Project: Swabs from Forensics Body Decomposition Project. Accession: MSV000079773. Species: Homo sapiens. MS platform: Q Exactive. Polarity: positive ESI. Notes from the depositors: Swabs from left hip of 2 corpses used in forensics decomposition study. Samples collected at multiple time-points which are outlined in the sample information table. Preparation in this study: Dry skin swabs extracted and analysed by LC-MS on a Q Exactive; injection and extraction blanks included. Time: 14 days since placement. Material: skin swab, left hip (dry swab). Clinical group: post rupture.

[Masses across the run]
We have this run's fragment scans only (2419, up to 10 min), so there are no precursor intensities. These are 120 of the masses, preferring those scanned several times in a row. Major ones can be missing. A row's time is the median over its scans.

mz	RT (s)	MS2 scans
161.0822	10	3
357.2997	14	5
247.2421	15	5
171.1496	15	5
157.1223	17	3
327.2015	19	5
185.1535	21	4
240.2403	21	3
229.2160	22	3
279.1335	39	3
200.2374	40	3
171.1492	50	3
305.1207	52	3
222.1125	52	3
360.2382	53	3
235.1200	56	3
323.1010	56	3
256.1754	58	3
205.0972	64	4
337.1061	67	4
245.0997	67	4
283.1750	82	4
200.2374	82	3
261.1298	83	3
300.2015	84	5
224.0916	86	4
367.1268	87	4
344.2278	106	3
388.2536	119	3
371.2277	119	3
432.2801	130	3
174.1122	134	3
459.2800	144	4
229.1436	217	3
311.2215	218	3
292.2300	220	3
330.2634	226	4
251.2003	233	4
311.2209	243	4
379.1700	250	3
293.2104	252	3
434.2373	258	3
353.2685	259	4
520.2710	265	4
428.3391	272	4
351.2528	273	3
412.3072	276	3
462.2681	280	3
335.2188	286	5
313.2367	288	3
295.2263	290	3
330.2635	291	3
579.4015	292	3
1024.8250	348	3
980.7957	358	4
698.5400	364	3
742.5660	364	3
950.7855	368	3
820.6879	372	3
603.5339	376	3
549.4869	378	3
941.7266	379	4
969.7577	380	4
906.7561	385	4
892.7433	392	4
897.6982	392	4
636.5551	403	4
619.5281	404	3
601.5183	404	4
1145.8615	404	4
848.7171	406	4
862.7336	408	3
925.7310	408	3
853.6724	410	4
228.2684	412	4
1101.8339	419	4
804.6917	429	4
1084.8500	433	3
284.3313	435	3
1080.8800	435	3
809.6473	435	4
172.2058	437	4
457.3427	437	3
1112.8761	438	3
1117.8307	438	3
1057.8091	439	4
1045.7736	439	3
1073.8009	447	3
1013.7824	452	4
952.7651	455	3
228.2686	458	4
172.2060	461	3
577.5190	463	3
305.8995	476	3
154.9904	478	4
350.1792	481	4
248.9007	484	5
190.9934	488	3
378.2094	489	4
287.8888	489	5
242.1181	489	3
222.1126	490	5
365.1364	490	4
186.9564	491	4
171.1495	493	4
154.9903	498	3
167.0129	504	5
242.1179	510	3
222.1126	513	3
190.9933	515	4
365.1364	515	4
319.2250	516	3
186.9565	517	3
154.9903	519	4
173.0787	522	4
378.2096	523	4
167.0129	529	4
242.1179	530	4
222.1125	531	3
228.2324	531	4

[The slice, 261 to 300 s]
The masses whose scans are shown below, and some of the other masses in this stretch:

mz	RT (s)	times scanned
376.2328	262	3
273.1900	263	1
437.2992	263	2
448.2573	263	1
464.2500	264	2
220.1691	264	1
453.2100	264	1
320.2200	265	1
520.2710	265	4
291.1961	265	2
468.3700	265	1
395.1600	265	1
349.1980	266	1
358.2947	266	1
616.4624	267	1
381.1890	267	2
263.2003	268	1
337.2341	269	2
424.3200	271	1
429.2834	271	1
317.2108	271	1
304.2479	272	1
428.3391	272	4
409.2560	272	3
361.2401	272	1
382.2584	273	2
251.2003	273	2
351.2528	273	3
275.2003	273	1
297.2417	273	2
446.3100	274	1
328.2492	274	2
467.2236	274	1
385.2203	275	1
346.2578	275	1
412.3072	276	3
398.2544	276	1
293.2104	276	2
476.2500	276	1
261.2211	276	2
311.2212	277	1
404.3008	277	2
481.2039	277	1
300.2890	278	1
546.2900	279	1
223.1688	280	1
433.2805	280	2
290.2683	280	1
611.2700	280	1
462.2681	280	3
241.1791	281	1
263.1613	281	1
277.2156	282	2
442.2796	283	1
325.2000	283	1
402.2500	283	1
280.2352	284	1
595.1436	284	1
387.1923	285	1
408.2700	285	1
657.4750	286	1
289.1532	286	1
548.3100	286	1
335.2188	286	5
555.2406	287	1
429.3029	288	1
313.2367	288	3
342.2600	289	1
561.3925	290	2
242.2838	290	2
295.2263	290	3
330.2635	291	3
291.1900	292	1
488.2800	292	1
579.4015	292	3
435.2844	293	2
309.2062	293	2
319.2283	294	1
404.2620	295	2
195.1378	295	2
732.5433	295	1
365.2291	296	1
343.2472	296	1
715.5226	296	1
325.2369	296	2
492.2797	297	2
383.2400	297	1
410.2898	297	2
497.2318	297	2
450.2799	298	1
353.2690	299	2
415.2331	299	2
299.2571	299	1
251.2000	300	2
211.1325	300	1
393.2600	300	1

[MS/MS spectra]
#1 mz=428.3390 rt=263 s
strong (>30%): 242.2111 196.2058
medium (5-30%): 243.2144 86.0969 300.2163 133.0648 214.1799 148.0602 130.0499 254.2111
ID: By mass alone: 130.0499 C5H8NO3+, 86.0969 C5H12N+.

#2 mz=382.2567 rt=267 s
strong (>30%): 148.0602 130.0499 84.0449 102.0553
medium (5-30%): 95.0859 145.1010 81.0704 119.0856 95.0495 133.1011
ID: C21H36NO5+; most likely C21H35NO5 as [M+H]+. No structure assigned. (p = 0.94). Likely class: Carboxylic acids and derivatives.
Assigned peaks: m/z 81.0704 C6H9+; m/z 84.0449 C4H6NO+; m/z 95.0495 C6H7O+; m/z 95.0859 C7H11+; m/z 102.0553 C4H8NO2+; m/z 119.0856 C9H11+; m/z 130.0499 C5H8NO3+; m/z 145.1010 C11H13+; m/z 148.0602 C5H10NO4+

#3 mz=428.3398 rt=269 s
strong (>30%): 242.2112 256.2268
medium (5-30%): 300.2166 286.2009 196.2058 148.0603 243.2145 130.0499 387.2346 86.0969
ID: By mass alone: 130.0499 C5H8NO3+, 86.0969 C5H12N+. Often a marker: 86.0969 (leucine or isoleucine immonium); isomers are possible.

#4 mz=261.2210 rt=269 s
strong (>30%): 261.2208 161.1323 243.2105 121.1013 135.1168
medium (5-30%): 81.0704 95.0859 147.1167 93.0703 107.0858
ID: The ion is C18H29O+. (p = 1.00).
Assigned peaks: m/z 81.0704 C6H9+; m/z 93.0703 C7H9+; m/z 95.0859 C7H11+; m/z 107.0858 C8H11+; m/z 135.1168 C10H15+; m/z 147.1167 C11H15+; m/z 161.1323 C12H17+; m/z 243.2105 C18H27+ loss of H2O; m/z 261.2208 C18H29O+ precursor

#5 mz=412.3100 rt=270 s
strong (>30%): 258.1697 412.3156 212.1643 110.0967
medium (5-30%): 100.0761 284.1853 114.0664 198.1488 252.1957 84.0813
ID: By mass alone: 114.0664 C4H8N3O+, 110.0967 C7H12N+, 100.0761 C5H10NO+, 84.0813 C5H10N+.

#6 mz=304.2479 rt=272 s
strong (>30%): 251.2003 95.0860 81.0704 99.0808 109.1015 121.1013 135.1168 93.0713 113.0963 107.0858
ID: C16H34NO4+; most likely C16H30O4 as [M+NH4]+. No structure assigned. (p = 0.96).
Assigned peaks: m/z 81.0704 C6H9+; m/z 95.0860 C7H11+; m/z 99.0808 C6H11O+; m/z 107.0858 C8H11+; m/z 109.1015 C8H13+; m/z 113.0963 C7H13O+; m/z 135.1168 C10H15+; m/z 251.2003 C16H27O2+ loss of 2 H2O + NH3

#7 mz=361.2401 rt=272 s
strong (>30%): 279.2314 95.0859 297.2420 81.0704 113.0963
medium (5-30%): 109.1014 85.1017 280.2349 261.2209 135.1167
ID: By mass alone: 135.1167 C10H15+, 109.1014 C8H13+, 95.0859 C7H11+, 85.1017 C6H13+, 81.0704 C6H9+. Tentative formulas, best first: C19H37O4S+ 0.45.

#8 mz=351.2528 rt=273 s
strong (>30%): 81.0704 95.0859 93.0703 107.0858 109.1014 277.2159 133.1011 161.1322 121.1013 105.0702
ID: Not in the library, but it fragments like FA 18:3;O offset by +56.0262 = +C3H4O. 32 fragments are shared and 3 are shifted. Ion C21H35O4+, neutral C21H34O4. Treat the relationship as a lead only.
Assigned peaks: m/z 81.0704 C6H9+; m/z 93.0703 C7H9+; m/z 95.0859 C7H11+; m/z 105.0702 C8H9+; m/z 107.0858 C8H11+; m/z 109.1014 C8H13+; m/z 161.1322 C12H17+; m/z 277.2159 C18H29O2+ loss of C3H6O2

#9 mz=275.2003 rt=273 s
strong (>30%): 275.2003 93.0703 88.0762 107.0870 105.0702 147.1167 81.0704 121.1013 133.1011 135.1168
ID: The ion is C18H27O2+. (p = 1.00).
Assigned peaks: m/z 81.0704 C6H9+; m/z 93.0703 C7H9+; m/z 105.0702 C8H9+; m/z 135.1168 C10H15+; m/z 147.1167 C11H15+; m/z 275.2003 C18H27O2+ precursor

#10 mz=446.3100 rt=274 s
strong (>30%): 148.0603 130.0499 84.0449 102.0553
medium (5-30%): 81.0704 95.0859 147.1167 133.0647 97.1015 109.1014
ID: C23H44NO7+; most likely C23H43NO7 as [M+H]+. No structure assigned. (p = 0.95). Likely class: Carboxylic acids and derivatives.
Ranked candidates for C23H43NO7 [M+H]+: CCCCCCCCC(O)C(O)CCCCCCCC(=O)NC(CCC(=O)O)C(=O)O (in silico) 6%; O=C(O)CCC(NC(=O)CC(O)CCCCCCCCCCCCCCCO)C(=O)O (in silico) 5%; CCCCCC(OC(=O)CCC(N)C(=O)O)C(O)CCCCCCCCCCC(=O)O 5%; other 84%
Assigned peaks: m/z 81.0704 C6H9+; m/z 84.0449 C4H6NO+; m/z 95.0859 C7H11+; m/z 97.1015 C7H13+; m/z 102.0553 C4H8NO2+; m/z 109.1014 C8H13+; m/z 130.0499 C5H8NO3+; m/z 133.0647 C9H9O+; m/z 147.1167 C11H15+; m/z 148.0603 C5H10NO4+

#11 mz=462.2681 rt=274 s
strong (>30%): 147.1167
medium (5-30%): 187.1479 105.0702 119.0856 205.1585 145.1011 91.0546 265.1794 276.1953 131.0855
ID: C22H40NO9+; most likely C22H36O9 as [M+NH4]+. No structure assigned. (p = 0.99). Likely class: Carboxylic acids and derivatives.
Assigned peaks: m/z 91.0546 C7H7+; m/z 105.0702 C8H9+; m/z 119.0856 C9H11+; m/z 131.0855 C10H11+; m/z 145.1011 C11H13+; m/z 147.1167 C11H15+; m/z 187.1479 C14H19+; m/z 205.1585 C14H21O+; m/z 265.1794 C16H25O3+

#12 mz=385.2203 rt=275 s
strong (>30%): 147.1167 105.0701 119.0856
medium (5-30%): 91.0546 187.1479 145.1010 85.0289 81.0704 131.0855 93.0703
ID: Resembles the [M+H-H2O]+ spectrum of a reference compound (CC(=O)CCC1=C(C)C(OC2OC(CO)C(O)C(O)C2O)C(O)CC1(C)C, m/z 371.2064); the precursor differs by +CH2. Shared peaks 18, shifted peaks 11. That gives C20H33O7+. The link is tentative.
Assigned peaks: m/z 81.0704 C6H9+; m/z 85.0289 C4H5O2+; m/z 91.0546 C7H7+; m/z 93.0703 C7H9+; m/z 105.0701 C8H9+; m/z 119.0856 C9H11+; m/z 131.0855 C10H11+; m/z 145.1010 C11H13+; m/z 147.1167 C11H15+; m/z 187.1479 C14H19+

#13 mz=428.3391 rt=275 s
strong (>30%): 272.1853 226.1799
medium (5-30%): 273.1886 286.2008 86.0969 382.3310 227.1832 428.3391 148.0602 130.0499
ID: C24H46NO5+; most likely C24H45NO5 as [M+H]+. No structure assigned. (p = 0.72).
Assigned peaks: m/z 86.0969 C5H12N+; m/z 130.0499 C5H8NO3+; m/z 148.0602 C5H10NO4+; m/z 226.1799 C13H24NO2+; m/z 272.1853 C14H26NO4+; m/z 286.2008 C15H28NO4+; m/z 382.3310 C23H44NO3+ loss of CH2O2; m/z 428.3391 C24H46NO5+ precursor

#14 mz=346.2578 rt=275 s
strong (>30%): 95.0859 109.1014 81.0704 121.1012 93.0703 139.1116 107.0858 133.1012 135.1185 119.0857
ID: The ion is C18H36NO5+. (p = 1.00).
Assigned peaks: m/z 81.0704 C6H9+; m/z 93.0703 C7H9+; m/z 95.0859 C7H11+; m/z 107.0858 C8H11+; m/z 109.1014 C8H13+; m/z 119.0857 C9H11+; m/z 139.1116 C9H15O+

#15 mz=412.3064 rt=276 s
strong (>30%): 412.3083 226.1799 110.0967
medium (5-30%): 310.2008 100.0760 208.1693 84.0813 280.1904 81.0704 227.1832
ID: Level 4: C23H41NO5 | [M+H]+.
Assigned peaks: m/z 81.0704 C6H9+; m/z 84.0813 C5H10N+; m/z 100.0760 C5H10NO+; m/z 110.0967 C7H12N+; m/z 208.1693 C13H22NO+; m/z 226.1799 C13H24NO2+; m/z 280.1904 C16H26NO3+; m/z 310.2008 C17H28NO4+; m/z 412.3083 C23H42NO5+ precursor

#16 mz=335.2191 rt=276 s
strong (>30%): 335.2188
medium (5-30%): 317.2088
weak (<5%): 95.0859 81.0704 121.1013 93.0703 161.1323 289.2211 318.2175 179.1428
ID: C18H32NaO4+; most likely C18H32O4 as [M+Na]+. No structure assigned. A better scan would help confirm this. (p = 0.88).
Assigned peaks: m/z 81.0704 C6H9+; m/z 93.0703 C7H9+; m/z 95.0859 C7H11+; m/z 161.1323 C12H17+; m/z 179.1428 C12H19O+; m/z 317.2088 C18H30NaO3+ loss of H2O; m/z 335.2188 C18H32NaO4+ precursor

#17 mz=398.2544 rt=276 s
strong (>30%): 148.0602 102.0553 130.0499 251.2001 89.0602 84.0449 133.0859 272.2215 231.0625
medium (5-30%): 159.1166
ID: C21H36NO6+; most likely C21H35NO6 as [M+H]+. No structure assigned. (p = 0.92). Likely class: Carboxylic acids and derivatives.
Assigned peaks: m/z 84.0449 C4H6NO+; m/z 102.0553 C4H8NO2+; m/z 130.0499 C5H8NO3+; m/z 148.0602 C5H10NO4+; m/z 159.1166 C12H15+; m/z 251.2001 C16H27O2+; m/z 272.2215 C15H30NO3+

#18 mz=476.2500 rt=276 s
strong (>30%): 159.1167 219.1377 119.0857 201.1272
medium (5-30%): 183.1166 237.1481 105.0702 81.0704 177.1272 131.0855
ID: C22H38NO10+; most likely C22H34O10 as [M+NH4]+. No structure assigned. (p = 0.98).
Assigned peaks: m/z 81.0704 C6H9+; m/z 105.0702 C8H9+; m/z 119.0857 C9H11+; m/z 131.0855 C10H11+; m/z 159.1167 C12H15+; m/z 177.1272 C12H17O+; m/z 183.1166 C14H15+; m/z 201.1272 C14H17O+; m/z 219.1377 C14H19O2+; m/z 237.1481 C14H21O3+

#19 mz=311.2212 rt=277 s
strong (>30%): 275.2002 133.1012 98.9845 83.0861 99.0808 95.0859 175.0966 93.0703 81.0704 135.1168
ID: The ion is C18H31O4+. (p = 1.00). Likely class: Fatty Acyls.
Assigned peaks: m/z 81.0704 C6H9+; m/z 83.0861 C6H11+; m/z 93.0703 C7H9+; m/z 95.0859 C7H11+; m/z 99.0808 C6H11O+; m/z 135.1168 C10H15+; m/z 175.0966 C8H15O4+; m/z 275.2002 C18H27O2+ loss of 2 H2O

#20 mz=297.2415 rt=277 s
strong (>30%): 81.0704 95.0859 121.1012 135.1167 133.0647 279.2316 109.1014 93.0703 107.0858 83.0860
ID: The ion is C18H33O3+. (p = 1.00).
Assigned peaks: m/z 81.0704 C6H9+; m/z 83.0860 C6H11+; m/z 93.0703 C7H9+; m/z 95.0859 C7H11+; m/z 107.0858 C8H11+; m/z 109.1014 C8H13+; m/z 133.0647 C9H9O+; m/z 135.1167 C10H15+; m/z 279.2316 C18H31O2+ loss of H2O

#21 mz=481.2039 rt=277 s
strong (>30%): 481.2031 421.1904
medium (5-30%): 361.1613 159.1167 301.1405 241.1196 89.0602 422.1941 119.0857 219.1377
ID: Comes out with scan 18, and the two masses fit one molecule, C22H34O10, as [M+NH4]+ there and [M+Na]+ here. So this ion is probably C22H34NaO10+.
Assigned peaks: m/z 89.0602 C4H9O2+; m/z 119.0857 C9H11+; m/z 159.1167 C12H15+; m/z 219.1377 C14H19O2+; m/z 241.1196 C14H18NaO2+; m/z 301.1405 C16H22NaO4+; m/z 361.1613 C18H26NaO6+; m/z 481.2031 C22H34NaO10+ precursor

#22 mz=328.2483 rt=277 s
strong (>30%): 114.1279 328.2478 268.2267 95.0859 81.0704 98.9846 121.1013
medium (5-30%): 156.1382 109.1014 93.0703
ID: The ion is C18H34NO4+. (p = 0.98).
Assigned peaks: m/z 81.0704 C6H9+; m/z 93.0703 C7H9+; m/z 95.0859 C7H11+; m/z 109.1014 C8H13+; m/z 114.1279 C7H16N+; m/z 156.1382 C9H18NO+; m/z 268.2267 C16H30NO2+ loss of C2H4O2; m/z 328.2478 C18H34NO4+ precursor

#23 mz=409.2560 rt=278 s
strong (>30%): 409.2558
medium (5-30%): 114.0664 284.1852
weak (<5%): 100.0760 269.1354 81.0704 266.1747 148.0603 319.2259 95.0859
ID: By mass alone: 114.0664 C4H8N3O+, 100.0760 C5H10NO+, 95.0859 C7H11+, 81.0704 C6H9+.

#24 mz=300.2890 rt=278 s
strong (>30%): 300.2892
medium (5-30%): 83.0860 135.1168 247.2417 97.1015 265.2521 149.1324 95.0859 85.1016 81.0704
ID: The ion is C18H38NO2+. (p = 1.00).
Assigned peaks: m/z 81.0704 C6H9+; m/z 83.0860 C6H11+; m/z 85.1016 C6H13+; m/z 95.0859 C7H11+; m/z 97.1015 C7H13+; m/z 135.1168 C10H15+; m/z 149.1324 C11H17+; m/z 247.2417 C18H31+ loss of 2 H2O + NH3; m/z 265.2521 C18H33O+ loss of H2O + NH3; m/z 300.2892 C18H38NO2+ precursor

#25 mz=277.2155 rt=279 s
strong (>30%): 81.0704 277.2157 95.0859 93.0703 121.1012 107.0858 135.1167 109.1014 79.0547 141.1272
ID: The ion is C18H29O2+. (p = 1.00).
Assigned peaks: m/z 79.0547 C6H7+; m/z 81.0704 C6H9+; m/z 93.0703 C7H9+; m/z 95.0859 C7H11+; m/z 107.0858 C8H11+; m/z 109.1014 C8H13+; m/z 135.1167 C10H15+; m/z 141.1272 C9H17O+; m/z 277.2157 C18H29O2+ precursor

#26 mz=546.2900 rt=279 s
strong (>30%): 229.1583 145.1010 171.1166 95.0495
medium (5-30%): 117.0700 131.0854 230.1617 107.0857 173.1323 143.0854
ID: C26H44NO11+; most likely C26H40O11 as [M+NH4]+. No structure assigned. (p = 0.99).
Assigned peaks: m/z 95.0495 C6H7O+; m/z 107.0857 C8H11+; m/z 117.0700 C9H9+; m/z 131.0854 C10H11+; m/z 143.0854 C11H11+; m/z 145.1010 C11H13+; m/z 171.1166 C13H15+; m/z 173.1323 C13H17+; m/z 229.1583 C16H21O+

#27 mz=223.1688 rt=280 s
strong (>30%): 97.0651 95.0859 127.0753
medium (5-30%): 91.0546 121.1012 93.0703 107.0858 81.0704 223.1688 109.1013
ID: The ion is C14H23O2+. (p = 1.00).
Assigned peaks: m/z 81.0704 C6H9+; m/z 91.0546 C7H7+; m/z 93.0703 C7H9+; m/z 95.0859 C7H11+; m/z 97.0651 C6H9O+; m/z 107.0858 C8H11+; m/z 109.1013 C8H13+; m/z 127.0753 C7H11O2+ loss of C7H12; m/z 223.1688 C14H23O2+ precursor

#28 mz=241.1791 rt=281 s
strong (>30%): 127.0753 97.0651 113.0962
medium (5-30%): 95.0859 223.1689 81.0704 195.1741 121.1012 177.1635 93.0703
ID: C14H25O3+; most likely C14H24O3 as [M+H]+. No structure assigned. (p = 0.73).
Assigned peaks: m/z 81.0704 C6H9+; m/z 93.0703 C7H9+; m/z 95.0859 C7H11+; m/z 97.0651 C6H9O+; m/z 113.0962 C7H13O+; m/z 127.0753 C7H11O2+; m/z 177.1635 C13H21+ loss of CH2O2 + H2O; m/z 195.1741 C13H23O+ loss of CH2O2; m/z 223.1689 C14H23O2+ loss of H2O

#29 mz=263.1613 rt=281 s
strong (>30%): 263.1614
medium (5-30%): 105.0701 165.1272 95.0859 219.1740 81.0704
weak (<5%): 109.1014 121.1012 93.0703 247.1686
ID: Appears at about the same time as scan 28, and together they fit one molecule, C14H24O3, as [M+H]+ there and [M+Na]+ here. That would make the ion C14H24NaO3+.
Assigned peaks: m/z 81.0704 C6H9+; m/z 93.0703 C7H9+; m/z 95.0859 C7H11+; m/z 105.0701 C8H9+; m/z 109.1014 C8H13+; m/z 165.1272 C11H17O+ loss of C3H7NaO2; m/z 263.1614 C14H24NaO3+ precursor

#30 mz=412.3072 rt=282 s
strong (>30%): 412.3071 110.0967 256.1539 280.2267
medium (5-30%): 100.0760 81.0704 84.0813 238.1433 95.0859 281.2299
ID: Tentative formulas, best first: C23H42NO5+ 0.76. The first would be C23H41NO5 as [M+H]+. Assuming C23H42NO5+: assigned ions: 280.2267 C17H30NO2+, 256.1539 C13H22NO4+, 238.1433 C13H20NO3+, 110.0967 C7H12N+, 100.0760 C5H10NO+, 95.0859 C7H11+, 84.0813 C5H10N+, 81.0704 C6H9+.

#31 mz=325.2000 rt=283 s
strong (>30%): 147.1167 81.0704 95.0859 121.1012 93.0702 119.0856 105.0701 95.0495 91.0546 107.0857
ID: The ion is C18H29O5+. Another ion of the same compound would help confirm this. (p = 0.94).
Assigned peaks: m/z 81.0704 C6H9+; m/z 91.0546 C7H7+; m/z 93.0702 C7H9+; m/z 95.0495 C6H7O+; m/z 95.0859 C7H11+; m/z 105.0701 C8H9+; m/z 107.0857 C8H11+; m/z 119.0856 C9H11+; m/z 147.1167 C11H15+

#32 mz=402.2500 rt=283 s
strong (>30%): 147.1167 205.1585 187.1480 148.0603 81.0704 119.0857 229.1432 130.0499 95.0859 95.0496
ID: The ion is C20H36NO7+. (p = 0.99).
Assigned peaks: m/z 81.0704 C6H9+; m/z 95.0496 C6H7O+; m/z 95.0859 C7H11+; m/z 119.0857 C9H11+; m/z 147.1167 C11H15+; m/z 187.1480 C14H19+; m/z 205.1585 C14H21O+; m/z 229.1432 C12H21O4+

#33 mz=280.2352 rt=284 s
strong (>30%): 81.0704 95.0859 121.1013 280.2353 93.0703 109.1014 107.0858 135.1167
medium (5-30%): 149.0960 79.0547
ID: The ion is C18H31O2+. The selected precursor is its M+1 isotope peak. (p = 0.94)

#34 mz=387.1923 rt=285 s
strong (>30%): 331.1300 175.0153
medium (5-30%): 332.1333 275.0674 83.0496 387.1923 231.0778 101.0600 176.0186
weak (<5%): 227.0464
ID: Tentative composition C21H27N2O5+. (p = 0.75).
Assigned peaks: m/z 83.0496 C5H7O+; m/z 101.0600 C5H9O2+; m/z 227.0464 C12H7N2O3+; m/z 231.0778 C12H11N2O3+; m/z 275.0674 C13H11N2O5+; m/z 331.1300 C17H19N2O5+ loss of C4H8; m/z 387.1923 C21H27N2O5+ precursor

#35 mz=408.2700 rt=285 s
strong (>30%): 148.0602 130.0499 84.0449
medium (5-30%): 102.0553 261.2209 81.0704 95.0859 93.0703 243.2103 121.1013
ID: By mass alone: 130.0499 C5H8NO3+, 102.0553 C4H8NO2+, 95.0859 C7H11+, 93.0703 C7H9+, 84.0449 C4H6NO+, 81.0704 C6H9+. Often a marker: 84.0449 (glutamate or glutamine fragment); isomers are possible.

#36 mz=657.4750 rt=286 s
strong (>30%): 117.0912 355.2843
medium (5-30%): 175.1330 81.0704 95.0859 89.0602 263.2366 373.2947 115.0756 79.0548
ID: [M+H]+ of C33H68O12; best candidate, uncertain: PPG (11), CC(O)COC(C)COC(C)COC(C)COC(C)COC(C)COC(C)COC(C)COC(C)COC(C)COC(C)CO. (p = 0.69). Likely class: Organooxygen compounds. A better scan would help confirm this.
Ranked candidates for C33H68O12 [M+H]+: PPG (11), CC(O)COC(C)COC(C)COC(C)COC(C)COC(C)COC(C)COC(C)COC(C)COC(C)COC(C)CO 69%; other 31%
Assigned peaks: m/z 79.0548 C6H7+; m/z 81.0704 C6H9+; m/z 89.0602 C4H9O2+; m/z 95.0859 C7H11+; m/z 115.0756 C6H11O2+; m/z 117.0912 C6H13O2+; m/z 175.1330 C9H19O3+; m/z 263.2366 C18H31O+; m/z 355.2843 C21H39O4+

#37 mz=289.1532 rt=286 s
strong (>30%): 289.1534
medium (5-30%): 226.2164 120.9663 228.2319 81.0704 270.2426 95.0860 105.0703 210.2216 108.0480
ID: Tentative composition C12H27NaO4P+. This spectrum alone may not be enough to confirm it.

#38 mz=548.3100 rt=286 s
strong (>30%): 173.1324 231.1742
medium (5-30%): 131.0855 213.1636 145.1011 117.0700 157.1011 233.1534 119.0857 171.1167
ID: By mass alone: 173.1324 C13H17+, 171.1167 C13H15+, 157.1011 C12H13+, 145.1011 C11H13+, 131.0855 C10H11+, 119.0857 C9H11+, 117.0700 C9H9+.

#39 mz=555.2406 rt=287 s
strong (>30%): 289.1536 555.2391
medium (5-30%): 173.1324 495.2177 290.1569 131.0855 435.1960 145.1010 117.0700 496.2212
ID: By mass alone: 173.1324 C13H17+, 145.1010 C11H13+, 131.0855 C10H11+, 117.0700 C9H9+.

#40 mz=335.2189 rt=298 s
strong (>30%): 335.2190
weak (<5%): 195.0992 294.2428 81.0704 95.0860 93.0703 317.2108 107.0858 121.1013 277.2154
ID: C18H32NaO4+; most likely C18H32O4 as [M+Na]+. No structure assigned. (p = 0.86).
Assigned peaks: m/z 81.0704 C6H9+; m/z 93.0703 C7H9+; m/z 95.0860 C7H11+; m/z 107.0858 C8H11+; m/z 195.0992 C9H16NaO3+; m/z 317.2108 C18H30NaO3+ loss of H2O; m/z 335.2190 C18H32NaO4+ precursor

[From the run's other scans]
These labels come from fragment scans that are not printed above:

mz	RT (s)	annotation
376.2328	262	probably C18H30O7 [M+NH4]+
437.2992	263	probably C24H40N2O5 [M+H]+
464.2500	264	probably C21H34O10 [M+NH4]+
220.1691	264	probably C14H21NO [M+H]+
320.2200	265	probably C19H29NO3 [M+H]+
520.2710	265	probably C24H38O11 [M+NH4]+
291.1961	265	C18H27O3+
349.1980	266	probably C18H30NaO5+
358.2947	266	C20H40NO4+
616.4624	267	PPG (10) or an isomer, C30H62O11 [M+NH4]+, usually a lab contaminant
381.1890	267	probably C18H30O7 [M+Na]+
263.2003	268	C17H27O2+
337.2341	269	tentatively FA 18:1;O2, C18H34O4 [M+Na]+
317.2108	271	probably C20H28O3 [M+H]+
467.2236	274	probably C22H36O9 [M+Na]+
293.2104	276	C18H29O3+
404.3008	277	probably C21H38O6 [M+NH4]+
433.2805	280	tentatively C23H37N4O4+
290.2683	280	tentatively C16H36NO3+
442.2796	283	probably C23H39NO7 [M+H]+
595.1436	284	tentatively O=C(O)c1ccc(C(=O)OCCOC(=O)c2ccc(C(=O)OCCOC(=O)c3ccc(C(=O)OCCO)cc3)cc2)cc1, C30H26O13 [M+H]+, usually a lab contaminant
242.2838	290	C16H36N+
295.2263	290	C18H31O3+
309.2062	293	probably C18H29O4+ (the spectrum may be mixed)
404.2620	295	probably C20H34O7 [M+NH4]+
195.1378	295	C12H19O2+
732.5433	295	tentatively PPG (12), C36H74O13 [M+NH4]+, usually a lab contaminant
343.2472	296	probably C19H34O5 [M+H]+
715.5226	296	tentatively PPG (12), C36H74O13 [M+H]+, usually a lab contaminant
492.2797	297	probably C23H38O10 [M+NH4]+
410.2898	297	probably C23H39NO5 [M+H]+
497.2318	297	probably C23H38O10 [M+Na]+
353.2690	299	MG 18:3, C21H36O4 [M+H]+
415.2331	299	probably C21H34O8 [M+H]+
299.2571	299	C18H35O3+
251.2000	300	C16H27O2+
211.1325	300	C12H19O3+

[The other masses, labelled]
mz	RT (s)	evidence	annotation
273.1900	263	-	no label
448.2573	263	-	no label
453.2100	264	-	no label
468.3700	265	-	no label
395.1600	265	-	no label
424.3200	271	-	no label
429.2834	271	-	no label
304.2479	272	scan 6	probably C16H30O4 [M+NH4]+
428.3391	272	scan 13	probably C24H45NO5 [M+H]+
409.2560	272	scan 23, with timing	probably [M+Na]+ of the molecule that gives 404.3008 (C21H38O6)
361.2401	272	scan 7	no label
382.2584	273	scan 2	probably C21H35NO5 [M+H]+
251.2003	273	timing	probably [M+H-2H2O]+ of the molecule that gives 304.2479 (C16H30O4)
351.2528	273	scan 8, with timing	probably [M+H-2H2O]+ of the molecule that gives 404.3008 (C21H38O6)
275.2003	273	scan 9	C18H27O2+
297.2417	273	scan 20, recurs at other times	C18H33O3+ (perhaps background, or a peak's tail)
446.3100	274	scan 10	probably C23H43NO7 [M+H]+
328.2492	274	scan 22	C18H34NO4+
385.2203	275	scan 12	C20H33O7+
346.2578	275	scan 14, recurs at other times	C18H36NO5+ (perhaps background, or a peak's tail)
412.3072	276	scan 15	probably C23H41NO5 [M+H]+
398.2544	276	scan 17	probably C21H35NO6 [M+H]+
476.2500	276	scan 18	probably C22H34O10 [M+NH4]+
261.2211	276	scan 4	C18H29O+
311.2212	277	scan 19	C18H31O4+
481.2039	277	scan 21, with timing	probably [M+Na]+ of the molecule that gives 476.2500 (C22H34O10)
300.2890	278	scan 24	C18H38NO2+
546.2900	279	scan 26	probably C26H40O11 [M+NH4]+
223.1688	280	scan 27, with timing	probably [M+H-H2O]+ of the molecule that gives 241.1791 (C14H24O3)
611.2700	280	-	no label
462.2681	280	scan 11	probably C22H36O9 [M+NH4]+
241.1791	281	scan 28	probably C14H24O3 [M+H]+
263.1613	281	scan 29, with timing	probably [M+Na]+ of the molecule that gives 241.1791 (C14H24O3)
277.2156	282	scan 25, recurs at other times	C18H29O2+ (perhaps background, or a peak's tail)
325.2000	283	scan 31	probably C18H29O5+
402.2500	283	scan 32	C20H36NO7+
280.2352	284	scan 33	perhaps an isotope peak of C18H31O2+
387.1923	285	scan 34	tentatively C21H27N2O5+
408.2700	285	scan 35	no label
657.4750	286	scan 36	tentatively PPG (11), C33H68O12 [M+H]+, usually a lab contaminant
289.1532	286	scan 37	tentatively C12H27NaO4P+
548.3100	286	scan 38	no label
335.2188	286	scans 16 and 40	probably C18H32O4 [M+Na]+
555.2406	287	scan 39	no label
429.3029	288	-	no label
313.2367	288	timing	probably [M+H]+ of the molecule that gives 335.2188 (C18H32O4)
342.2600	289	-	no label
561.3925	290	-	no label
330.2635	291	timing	probably [M+NH4]+ of the molecule that gives 335.2188 (C18H32O4)
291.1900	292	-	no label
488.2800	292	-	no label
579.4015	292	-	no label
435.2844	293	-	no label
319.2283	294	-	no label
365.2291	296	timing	probably [M+Na]+ of the molecule that gives 343.2472 (C19H34O5)
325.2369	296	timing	probably [M+H-H2O]+ of the molecule that gives 343.2472 (C19H34O5)
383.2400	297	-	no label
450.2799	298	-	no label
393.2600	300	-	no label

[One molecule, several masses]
- At 272 s, 2 masses probably come from one molecule, C16H30O4: 304.2479 [M+NH4]+ and 251.2003 [M+H-2H2O]+.
- At 276 s, 2 masses probably come from one molecule, C22H34O10: 476.2500 [M+NH4]+ and 481.2039 [M+Na]+.
- At 277 s, 3 masses probably come from one molecule, C21H38O6: 404.3008 [M+NH4]+, 409.2560 [M+Na]+ and 351.2528 [M+H-2H2O]+.
- At 281 s, 3 masses probably come from one molecule, C14H24O3: 241.1791 [M+H]+, 263.1613 [M+Na]+ and 223.1688 [M+H-H2O]+.
- At 286 s, 3 masses probably come from one molecule, C18H32O4: 335.2188 [M+Na]+, 313.2367 [M+H]+ and 330.2635 [M+NH4]+.
- At 296 s, 3 masses probably come from one molecule, C19H34O5: 343.2472 [M+H]+, 365.2291 [M+Na]+ and 325.2369 [M+H-H2O]+.